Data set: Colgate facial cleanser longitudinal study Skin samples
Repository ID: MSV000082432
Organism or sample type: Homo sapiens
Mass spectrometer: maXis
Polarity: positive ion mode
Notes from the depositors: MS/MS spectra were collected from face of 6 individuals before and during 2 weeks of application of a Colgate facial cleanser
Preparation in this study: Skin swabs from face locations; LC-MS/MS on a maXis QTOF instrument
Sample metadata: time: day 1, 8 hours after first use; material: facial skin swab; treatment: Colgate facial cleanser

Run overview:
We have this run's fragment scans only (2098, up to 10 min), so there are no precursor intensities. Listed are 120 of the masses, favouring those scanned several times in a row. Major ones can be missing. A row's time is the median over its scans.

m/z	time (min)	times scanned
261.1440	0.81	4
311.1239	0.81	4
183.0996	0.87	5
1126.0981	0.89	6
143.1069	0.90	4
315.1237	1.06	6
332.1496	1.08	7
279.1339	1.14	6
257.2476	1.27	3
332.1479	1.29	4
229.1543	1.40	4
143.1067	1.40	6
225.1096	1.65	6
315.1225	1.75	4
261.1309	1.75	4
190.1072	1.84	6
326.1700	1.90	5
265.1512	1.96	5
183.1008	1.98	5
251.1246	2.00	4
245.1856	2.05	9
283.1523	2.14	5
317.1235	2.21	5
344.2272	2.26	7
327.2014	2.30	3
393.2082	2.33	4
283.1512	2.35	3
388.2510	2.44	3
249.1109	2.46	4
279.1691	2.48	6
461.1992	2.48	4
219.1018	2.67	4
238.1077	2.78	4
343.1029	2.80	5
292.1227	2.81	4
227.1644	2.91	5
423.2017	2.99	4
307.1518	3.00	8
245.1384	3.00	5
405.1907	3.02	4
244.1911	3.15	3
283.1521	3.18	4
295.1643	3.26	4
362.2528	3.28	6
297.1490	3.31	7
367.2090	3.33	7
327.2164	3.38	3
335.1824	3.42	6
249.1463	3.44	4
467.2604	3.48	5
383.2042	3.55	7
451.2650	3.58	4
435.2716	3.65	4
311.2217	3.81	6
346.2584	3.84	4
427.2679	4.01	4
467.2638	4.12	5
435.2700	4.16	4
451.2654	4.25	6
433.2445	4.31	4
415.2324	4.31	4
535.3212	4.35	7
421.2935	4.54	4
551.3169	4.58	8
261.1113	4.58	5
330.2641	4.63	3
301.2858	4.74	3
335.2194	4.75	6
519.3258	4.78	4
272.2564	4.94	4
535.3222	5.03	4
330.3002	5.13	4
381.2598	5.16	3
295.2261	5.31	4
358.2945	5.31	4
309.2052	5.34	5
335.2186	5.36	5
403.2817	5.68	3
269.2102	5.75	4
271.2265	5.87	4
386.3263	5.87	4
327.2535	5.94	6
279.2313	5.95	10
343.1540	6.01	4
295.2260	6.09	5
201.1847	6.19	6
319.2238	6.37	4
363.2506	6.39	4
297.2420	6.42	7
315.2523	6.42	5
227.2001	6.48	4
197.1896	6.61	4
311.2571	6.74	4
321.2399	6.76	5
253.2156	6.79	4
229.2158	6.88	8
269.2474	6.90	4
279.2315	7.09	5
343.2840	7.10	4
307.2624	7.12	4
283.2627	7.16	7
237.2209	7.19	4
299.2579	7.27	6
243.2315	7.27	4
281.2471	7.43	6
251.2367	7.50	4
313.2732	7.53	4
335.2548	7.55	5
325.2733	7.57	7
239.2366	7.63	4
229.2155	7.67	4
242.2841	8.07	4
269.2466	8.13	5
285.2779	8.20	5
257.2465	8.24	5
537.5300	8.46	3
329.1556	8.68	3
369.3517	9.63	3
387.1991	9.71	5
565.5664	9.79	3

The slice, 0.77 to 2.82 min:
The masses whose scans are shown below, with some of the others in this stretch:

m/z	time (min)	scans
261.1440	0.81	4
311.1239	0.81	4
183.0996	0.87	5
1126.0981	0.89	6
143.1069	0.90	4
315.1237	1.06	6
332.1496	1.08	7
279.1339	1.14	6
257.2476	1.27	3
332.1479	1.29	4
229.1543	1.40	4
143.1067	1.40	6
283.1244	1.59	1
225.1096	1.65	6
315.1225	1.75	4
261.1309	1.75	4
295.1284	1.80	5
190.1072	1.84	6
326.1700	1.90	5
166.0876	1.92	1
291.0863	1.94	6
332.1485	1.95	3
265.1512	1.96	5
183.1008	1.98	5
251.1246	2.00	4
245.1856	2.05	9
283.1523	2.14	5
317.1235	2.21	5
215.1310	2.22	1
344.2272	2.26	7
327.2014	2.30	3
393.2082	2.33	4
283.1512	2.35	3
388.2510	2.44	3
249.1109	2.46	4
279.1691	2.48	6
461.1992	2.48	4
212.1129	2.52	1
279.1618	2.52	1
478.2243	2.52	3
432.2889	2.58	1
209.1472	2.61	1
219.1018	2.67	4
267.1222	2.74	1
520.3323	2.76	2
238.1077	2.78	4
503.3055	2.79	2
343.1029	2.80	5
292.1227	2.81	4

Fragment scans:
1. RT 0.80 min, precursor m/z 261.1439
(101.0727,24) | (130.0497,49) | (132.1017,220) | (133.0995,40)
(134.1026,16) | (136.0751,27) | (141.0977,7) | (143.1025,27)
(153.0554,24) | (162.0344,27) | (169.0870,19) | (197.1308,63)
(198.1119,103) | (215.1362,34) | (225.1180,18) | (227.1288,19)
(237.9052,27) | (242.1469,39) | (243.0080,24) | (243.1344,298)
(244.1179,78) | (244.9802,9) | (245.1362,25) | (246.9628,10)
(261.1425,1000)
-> Ion C11H21N2O5+, likely [M+H]+ of C11H20N2O5; structure open. Class: Carboxylic acids and derivatives.
Peak formulas, by exact mass:
  m/z 130.0497 C5H8NO3+ loss of C6H13NO2
  m/z 132.1017 C6H14NO2+ loss of C5H7NO3
  m/z 136.0751 C8H10NO+
  m/z 153.0554 C8H9O3+
  m/z 169.0870 C9H13O3+ loss of C2H8N2O2
  m/z 198.1119 C10H16NO3+ loss of CH5NO2
  m/z 243.1344 C11H19N2O4+ loss of H2O
  m/z 244.1179 C11H18NO5+ loss of NH3
  m/z 261.1425 C11H21N2O5+ precursor
Candidates for C11H20N2O5 [M+H]+, with the chance of each:
  gamma-Glu-Ile, CCC(C)C(NC(=O)CCC(N)C(=O)O)C(=O)O, p=0.14
  gamma-Glutamylleucine, CC(C)CC(NC(=O)CCC(N)C(=O)O)C(=O)O, p=0.13
  2-[[(4S)-4-amino-4-carboxybutanoyl]amino]hexanoic acid, CCCCC(NC(=O)CCC(N)C(=O)O)C(=O)O, p=0.06
  something else, p=0.67

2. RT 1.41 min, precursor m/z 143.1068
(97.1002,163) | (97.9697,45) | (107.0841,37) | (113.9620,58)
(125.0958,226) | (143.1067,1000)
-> Ion C8H15O2+, likely [M+H]+ of C8H14O2; structure open.
Peak formulas, by exact mass:
  m/z 97.1002 C7H13+ loss of CH2O2
  m/z 125.0958 C8H13O+ loss of H2O
  m/z 143.1067 C8H15O2+ precursor
Candidates for C8H14O2 [M+H]+, with the chance of each:
  CCCC1CCCC(=O)O1, p=0.37
  gamma-Octanolactone, CCCCC1CCC(=O)O1, p=0.07
  4-methyl-3-oxoheptanal, CCCC(C)C(=O)CC=O, p=0.05
  something else, p=0.51

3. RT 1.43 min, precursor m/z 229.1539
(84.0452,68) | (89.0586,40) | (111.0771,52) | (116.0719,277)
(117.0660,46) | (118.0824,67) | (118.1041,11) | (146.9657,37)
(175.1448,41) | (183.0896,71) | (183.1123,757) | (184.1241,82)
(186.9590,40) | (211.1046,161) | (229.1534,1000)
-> Ion C11H21N2O3+, likely [M+H]+ of C11H20N2O3; structure open. Class: Carboxylic acids and derivatives.
Peak formulas, by exact mass:
  m/z 84.0452 C4H6NO+ loss of C7H15NO2
  m/z 116.0719 C5H10NO2+ loss of C6H11NO
  m/z 117.0660 C4H9N2O2+ loss of C7H12O
  m/z 175.1448 C8H19N2O2+ loss of C3H2O
  m/z 183.1123 C9H15N2O2+ loss of C2H6O
  m/z 229.1534 C11H21N2O3+ precursor

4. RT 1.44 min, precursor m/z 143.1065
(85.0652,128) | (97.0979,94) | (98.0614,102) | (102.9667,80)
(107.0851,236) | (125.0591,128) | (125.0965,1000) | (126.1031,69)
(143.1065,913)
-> Ion C8H15O2+, likely [M+H]+ of C8H14O2; structure open.
Peak formulas, by exact mass:
  m/z 85.0652 C5H9O+ loss of C3H6O
  m/z 107.0851 C8H11+ loss of 2 H2O
  m/z 125.0965 C8H13O+ loss of H2O
  m/z 143.1065 C8H15O2+ precursor
Candidates for C8H14O2 [M+H]+, with the chance of each:
  gamma-Octanolactone, CCCCC1CCC(=O)O1, p=0.10
  3,6-Octanedione, CCC(=O)CCC(=O)CC, p=0.04
  6-methylheptane-2,5-dione, CC(=O)CCC(=O)C(C)C, p=0.04
  3-methylheptane-2,6-dione, CC(=O)CCC(C)C(C)=O, p=0.03
  2,5-Octanedione, CCCC(=O)CCC(C)=O, p=0.03
  something else, p=0.76

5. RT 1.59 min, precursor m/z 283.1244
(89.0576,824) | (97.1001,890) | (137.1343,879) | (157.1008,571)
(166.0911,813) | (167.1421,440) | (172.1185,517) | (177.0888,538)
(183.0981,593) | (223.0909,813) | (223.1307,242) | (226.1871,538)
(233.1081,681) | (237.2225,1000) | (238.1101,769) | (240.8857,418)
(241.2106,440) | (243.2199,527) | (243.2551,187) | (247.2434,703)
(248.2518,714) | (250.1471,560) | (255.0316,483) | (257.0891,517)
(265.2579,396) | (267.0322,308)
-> Best ion formula, uncertain: C11H20N2NaO5+. This ion alone may not settle the call.

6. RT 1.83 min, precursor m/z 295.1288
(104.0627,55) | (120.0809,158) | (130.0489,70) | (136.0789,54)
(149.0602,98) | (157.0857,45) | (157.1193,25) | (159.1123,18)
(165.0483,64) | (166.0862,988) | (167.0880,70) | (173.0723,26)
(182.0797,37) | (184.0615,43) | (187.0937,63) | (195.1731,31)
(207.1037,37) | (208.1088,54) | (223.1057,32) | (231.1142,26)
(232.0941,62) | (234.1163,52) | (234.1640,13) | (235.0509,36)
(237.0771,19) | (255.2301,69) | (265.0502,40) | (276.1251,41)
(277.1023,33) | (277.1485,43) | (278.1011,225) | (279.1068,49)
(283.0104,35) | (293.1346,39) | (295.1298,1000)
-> [M+H]+ of C14H18N2O5. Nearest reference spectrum Glutamylphenylalanine, C(=O)(CCC(N)C(=O)O)NC(Cc1ccccc1)C(=O)O; the fit is partial, so an isomer is as likely. Class: Organic acids and derivatives / Carboxylic acids and derivatives.
Peak formulas, by exact mass:
  m/z 120.0809 C8H10N+ loss of C6H9NO5
  m/z 130.0489 C5H8NO3+ loss of C9H11NO2
  m/z 149.0602 C9H9O2+ loss of C5H10N2O3
  m/z 166.0862 C9H12NO2+ loss of C5H7NO3
  m/z 278.1011 C14H16NO5+ loss of NH3
  m/z 295.1298 C14H19N2O5+ precursor

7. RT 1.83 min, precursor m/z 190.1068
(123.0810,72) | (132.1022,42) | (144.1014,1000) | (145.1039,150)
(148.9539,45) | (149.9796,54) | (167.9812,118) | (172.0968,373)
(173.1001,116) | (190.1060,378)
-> Ion formula C8H16NO4+; adduct and structure open. Class: Carboxylic acids and derivatives.
Peak formulas, by exact mass:
  m/z 132.1022 C6H14NO2+ loss of C2H2O2
  m/z 144.1014 C7H14NO2+ loss of CH2O2
  m/z 172.0968 C8H14NO3+ loss of H2O
  m/z 190.1060 C8H16NO4+ precursor

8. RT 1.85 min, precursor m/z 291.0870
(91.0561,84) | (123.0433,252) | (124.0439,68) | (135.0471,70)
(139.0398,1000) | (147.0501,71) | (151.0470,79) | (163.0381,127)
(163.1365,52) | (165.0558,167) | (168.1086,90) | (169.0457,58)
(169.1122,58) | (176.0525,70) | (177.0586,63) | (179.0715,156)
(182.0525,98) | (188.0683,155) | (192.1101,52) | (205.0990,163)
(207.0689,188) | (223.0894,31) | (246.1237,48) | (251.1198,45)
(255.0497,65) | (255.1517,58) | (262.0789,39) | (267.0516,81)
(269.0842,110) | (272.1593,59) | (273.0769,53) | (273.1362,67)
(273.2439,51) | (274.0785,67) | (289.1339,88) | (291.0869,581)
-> Ion C15H15O6+, likely [M+H]+ of C15H14O6; structure open. Class: Flavonoids.
Peak formulas, by exact mass:
  m/z 123.0433 C7H7O2+ loss of C8H8O4
  m/z 139.0398 C7H7O3+ loss of C8H8O3
  m/z 163.0381 C9H7O3+ loss of C6H8O3
  m/z 165.0558 C9H9O3+ loss of C6H6O3
  m/z 179.0715 C10H11O3+ loss of C5H4O3
  m/z 273.0769 C15H13O5+ loss of H2O
  m/z 291.0869 C15H15O6+ precursor
Candidates for C15H14O6 [M+H]+, with the chance of each:
  epicatechin, Oc1cc(O)c2c(c1)OC(c1ccc(O)c(O)c1)C(O)C2, p=0.34
  Oc1cc(O)c2c(c1)OC(c1cc(O)c(O)c(O)c1)CC2, p=0.05
  3`,4,4`,5,7-Pentahydroxyflavan, Oc1cc(O)c2c(c1)OC(c1ccc(O)c(O)c1)CC2O, p=0.03
  something else, p=0.58

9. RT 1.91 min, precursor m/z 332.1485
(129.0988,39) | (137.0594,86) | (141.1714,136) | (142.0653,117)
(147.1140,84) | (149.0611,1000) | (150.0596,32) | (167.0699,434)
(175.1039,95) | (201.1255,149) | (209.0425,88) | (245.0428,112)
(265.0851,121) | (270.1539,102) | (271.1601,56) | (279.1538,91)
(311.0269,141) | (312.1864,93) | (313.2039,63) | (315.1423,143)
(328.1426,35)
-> Ion formula C18H22NO5+; adduct and structure open.
Peak formulas, by exact mass:
  m/z 137.0594 C8H9O2+ loss of C10H13NO3
  m/z 142.0653 C10H8N+ loss of C8H14O5
  m/z 149.0611 C9H9O2+ loss of C9H13NO3
  m/z 167.0699 C9H11O3+ loss of C9H11NO2
  m/z 245.0428 C13H9O5+ loss of C5H13N
  m/z 265.0851 C17H13O3+

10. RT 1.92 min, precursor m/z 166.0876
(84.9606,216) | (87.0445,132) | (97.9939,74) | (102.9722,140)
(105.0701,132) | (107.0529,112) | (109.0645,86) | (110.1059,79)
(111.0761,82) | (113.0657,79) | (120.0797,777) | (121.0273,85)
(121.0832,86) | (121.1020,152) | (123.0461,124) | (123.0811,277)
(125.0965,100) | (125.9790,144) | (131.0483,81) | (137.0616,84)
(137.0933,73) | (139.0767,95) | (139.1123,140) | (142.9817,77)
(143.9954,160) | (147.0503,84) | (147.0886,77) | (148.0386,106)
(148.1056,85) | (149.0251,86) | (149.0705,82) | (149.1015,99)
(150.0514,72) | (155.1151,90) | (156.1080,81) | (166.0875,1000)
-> Mass differences fit HCN to 139.0767, HNCO to 123.0811. By mass alone: 139.0767 C8H11O2+, 105.0701 C8H9+, 87.0445 C4H7O2+. Formula: undetermined. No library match.

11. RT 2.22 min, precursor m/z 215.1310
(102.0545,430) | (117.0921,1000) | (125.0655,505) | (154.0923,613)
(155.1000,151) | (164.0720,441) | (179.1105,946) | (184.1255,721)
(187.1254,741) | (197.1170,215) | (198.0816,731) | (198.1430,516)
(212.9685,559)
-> Mass differences fit 2 H2O to 179.1105. Formula: undetermined. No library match.

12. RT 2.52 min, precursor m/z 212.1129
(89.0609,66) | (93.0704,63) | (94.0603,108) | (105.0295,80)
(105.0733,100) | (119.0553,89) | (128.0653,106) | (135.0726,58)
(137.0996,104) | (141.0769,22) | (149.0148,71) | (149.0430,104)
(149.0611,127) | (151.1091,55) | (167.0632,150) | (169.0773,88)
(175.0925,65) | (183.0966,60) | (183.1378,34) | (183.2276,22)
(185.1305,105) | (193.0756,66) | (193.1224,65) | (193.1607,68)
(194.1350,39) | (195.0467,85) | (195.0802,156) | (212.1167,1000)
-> By mass alone: 93.0704 C7H9+, 89.0609 C4H9O2+. Possible markers: 89.0609 (polyethylene glycol unit). Formula: undetermined. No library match.

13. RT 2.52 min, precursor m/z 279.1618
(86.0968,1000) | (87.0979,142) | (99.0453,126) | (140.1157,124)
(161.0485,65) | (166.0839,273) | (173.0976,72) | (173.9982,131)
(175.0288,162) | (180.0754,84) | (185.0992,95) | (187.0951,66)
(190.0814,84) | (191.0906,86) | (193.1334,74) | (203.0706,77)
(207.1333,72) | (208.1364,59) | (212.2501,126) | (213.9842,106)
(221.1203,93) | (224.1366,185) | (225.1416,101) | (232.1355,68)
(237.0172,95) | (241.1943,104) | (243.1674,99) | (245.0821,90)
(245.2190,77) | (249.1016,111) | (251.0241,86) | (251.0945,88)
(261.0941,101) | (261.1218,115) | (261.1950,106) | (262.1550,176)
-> By mass alone: 99.0453 C5H7O2+, 86.0968 C5H12N+. Possible markers: 86.0968 (leucine or isoleucine immonium). Formula: undetermined. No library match.

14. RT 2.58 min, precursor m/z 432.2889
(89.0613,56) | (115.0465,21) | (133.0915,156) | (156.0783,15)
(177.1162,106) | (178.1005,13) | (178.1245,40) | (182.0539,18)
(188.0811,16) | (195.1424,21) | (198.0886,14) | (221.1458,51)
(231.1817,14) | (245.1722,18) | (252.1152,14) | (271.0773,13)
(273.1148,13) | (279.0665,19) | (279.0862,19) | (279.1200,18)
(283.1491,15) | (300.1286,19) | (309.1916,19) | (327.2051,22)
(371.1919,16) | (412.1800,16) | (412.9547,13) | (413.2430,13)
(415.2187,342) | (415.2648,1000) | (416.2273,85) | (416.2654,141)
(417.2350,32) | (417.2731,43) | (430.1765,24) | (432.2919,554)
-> Best ion formula, uncertain: C29H38NO2+.
Peak formulas, by exact mass:
  m/z 415.2648 C29H35O2+ loss of NH3
  m/z 432.2919 C29H38NO2+ precursor

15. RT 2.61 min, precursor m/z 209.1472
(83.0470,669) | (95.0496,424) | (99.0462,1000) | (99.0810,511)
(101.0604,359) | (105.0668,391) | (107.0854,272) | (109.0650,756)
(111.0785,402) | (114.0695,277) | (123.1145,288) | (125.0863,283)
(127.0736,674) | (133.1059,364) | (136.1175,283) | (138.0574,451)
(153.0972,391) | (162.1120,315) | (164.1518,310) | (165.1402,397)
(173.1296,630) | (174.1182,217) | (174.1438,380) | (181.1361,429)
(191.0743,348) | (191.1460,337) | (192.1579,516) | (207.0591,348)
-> Formula: undetermined. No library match.

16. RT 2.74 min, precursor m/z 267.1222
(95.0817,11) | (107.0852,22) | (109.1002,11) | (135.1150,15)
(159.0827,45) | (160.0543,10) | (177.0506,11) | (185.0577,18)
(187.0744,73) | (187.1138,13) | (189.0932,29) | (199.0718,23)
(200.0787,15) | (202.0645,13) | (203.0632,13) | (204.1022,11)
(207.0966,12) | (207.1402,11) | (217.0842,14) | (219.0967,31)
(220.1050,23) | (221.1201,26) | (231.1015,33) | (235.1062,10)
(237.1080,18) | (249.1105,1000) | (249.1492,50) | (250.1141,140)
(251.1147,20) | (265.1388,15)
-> Ion formula C14H19O5+; adduct and structure open. May be an in-source fragment.
Peak formulas, by exact mass:
  m/z 187.0744 C12H11O2+
  m/z 249.1105 C14H17O4+ loss of H2O

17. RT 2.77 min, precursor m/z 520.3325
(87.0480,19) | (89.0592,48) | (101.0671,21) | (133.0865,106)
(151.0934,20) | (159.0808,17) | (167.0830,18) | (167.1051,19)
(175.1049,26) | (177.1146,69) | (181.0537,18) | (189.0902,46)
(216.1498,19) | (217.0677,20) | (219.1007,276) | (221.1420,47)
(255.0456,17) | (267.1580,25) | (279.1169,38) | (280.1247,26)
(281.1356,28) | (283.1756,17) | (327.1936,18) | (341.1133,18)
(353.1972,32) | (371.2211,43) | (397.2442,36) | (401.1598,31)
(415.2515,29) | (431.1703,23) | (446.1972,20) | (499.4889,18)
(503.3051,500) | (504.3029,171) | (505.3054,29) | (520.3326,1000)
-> Ion formula C22H50NO12+; adduct and structure open. Class: Organooxygen compounds.
Peak formulas, by exact mass:
  m/z 89.0592 C4H9O2+
  m/z 133.0865 C6H13O3+
  m/z 189.0902 C12H13O2+
  m/z 219.1007 C13H15O3+
  m/z 267.1580 C15H23O4+
  m/z 415.2515 C18H39O10+ loss of C4H11NO2
  m/z 503.3051 C22H47O12+ loss of NH3
  m/z 504.3029 C21H46NO12+ loss of CH4
  m/z 520.3326 C22H50NO12+ precursor

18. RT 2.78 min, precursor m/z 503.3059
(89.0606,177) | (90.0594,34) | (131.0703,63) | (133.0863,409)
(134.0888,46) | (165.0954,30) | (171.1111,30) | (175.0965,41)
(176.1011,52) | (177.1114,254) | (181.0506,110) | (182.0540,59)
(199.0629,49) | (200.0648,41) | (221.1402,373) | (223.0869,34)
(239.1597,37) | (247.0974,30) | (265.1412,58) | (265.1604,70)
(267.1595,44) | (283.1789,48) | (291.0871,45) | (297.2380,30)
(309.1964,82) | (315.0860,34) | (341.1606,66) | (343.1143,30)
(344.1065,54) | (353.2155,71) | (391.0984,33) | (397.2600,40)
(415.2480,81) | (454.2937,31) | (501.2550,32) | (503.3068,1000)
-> [M+H]+ of C22H46O12, probably undecaethylene glycol, OCCOCCOCCOCCOCCOCCOCCOCCOCCOCCOCCO. Class: Organooxygen compounds.
Peak formulas, by exact mass:
  m/z 89.0606 C4H9O2+
  m/z 131.0703 C6H11O3+
  m/z 133.0863 C6H13O3+
  m/z 175.0965 C8H15O4+
  m/z 177.1114 C8H17O4+
  m/z 181.0506 C9H9O4+
  m/z 221.1402 C10H21O5+
  m/z 247.0974 C14H15O4+
  m/z 265.1604 C19H21O+
  m/z 267.1595 C15H23O4+
  m/z 353.2155 C16H33O8+ loss of C6H14O4
  m/z 503.3068 C22H47O12+ precursor
Candidates for C22H46O12 [M+H]+, with the chance of each:
  undecaethylene glycol, OCCOCCOCCOCCOCCOCCOCCOCCOCCOCCOCCO, p=0.83
  something else, p=0.17

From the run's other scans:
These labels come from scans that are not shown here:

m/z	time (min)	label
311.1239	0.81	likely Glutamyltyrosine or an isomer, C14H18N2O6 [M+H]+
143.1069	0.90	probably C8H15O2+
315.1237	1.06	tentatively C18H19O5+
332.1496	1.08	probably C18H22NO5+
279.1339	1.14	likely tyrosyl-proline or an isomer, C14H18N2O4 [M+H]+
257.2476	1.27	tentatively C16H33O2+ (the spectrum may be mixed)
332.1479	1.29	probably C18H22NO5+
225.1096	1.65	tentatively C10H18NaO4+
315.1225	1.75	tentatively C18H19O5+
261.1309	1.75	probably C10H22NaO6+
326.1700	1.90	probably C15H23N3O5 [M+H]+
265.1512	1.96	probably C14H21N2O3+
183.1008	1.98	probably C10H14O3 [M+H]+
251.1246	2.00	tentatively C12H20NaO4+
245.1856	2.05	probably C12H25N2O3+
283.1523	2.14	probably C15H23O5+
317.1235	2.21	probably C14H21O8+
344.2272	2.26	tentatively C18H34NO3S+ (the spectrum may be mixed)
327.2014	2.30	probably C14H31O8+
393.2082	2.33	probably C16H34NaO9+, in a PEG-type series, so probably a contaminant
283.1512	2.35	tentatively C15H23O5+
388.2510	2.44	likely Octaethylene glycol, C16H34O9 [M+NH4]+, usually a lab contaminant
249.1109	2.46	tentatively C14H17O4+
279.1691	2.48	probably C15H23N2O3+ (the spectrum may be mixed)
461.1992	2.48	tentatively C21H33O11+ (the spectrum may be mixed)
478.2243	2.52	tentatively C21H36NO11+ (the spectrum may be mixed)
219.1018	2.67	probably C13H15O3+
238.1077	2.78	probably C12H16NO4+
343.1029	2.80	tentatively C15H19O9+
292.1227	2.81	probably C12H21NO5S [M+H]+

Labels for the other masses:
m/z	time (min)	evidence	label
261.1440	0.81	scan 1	probably C11H20N2O5 [M+H]+
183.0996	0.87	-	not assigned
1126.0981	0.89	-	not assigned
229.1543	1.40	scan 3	probably C11H20N2O3 [M+H]+
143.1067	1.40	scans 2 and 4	probably C8H14O2 [M+H]+
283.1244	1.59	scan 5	tentatively C11H20N2NaO5+
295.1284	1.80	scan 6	tentatively Glutamylphenylalanine or an isomer, C14H18N2O5 [M+H]+
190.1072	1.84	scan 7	C8H16NO4+
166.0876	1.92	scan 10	not assigned
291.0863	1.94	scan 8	probably C15H14O6 [M+H]+
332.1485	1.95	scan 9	C18H22NO5+
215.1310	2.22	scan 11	not assigned
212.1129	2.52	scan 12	not assigned
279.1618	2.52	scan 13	not assigned
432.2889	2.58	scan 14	tentatively C29H38NO2+
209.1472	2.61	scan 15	not assigned
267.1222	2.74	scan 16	probably C14H19O5+
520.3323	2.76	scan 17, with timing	probably [M+NH4]+ of the molecule that gives 503.3055 (likely undecaethylene glycol), usually a lab contaminant
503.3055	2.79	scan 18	likely undecaethylene glycol, C22H46O12 [M+H]+, usually a lab contaminant

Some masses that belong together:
- At 2.79 min, 2 masses probably come from one molecule, likely undecaethylene glycol (C22H46O12), usually a lab contaminant: 503.3055 [M+H]+ and 520.3323 [M+NH4]+.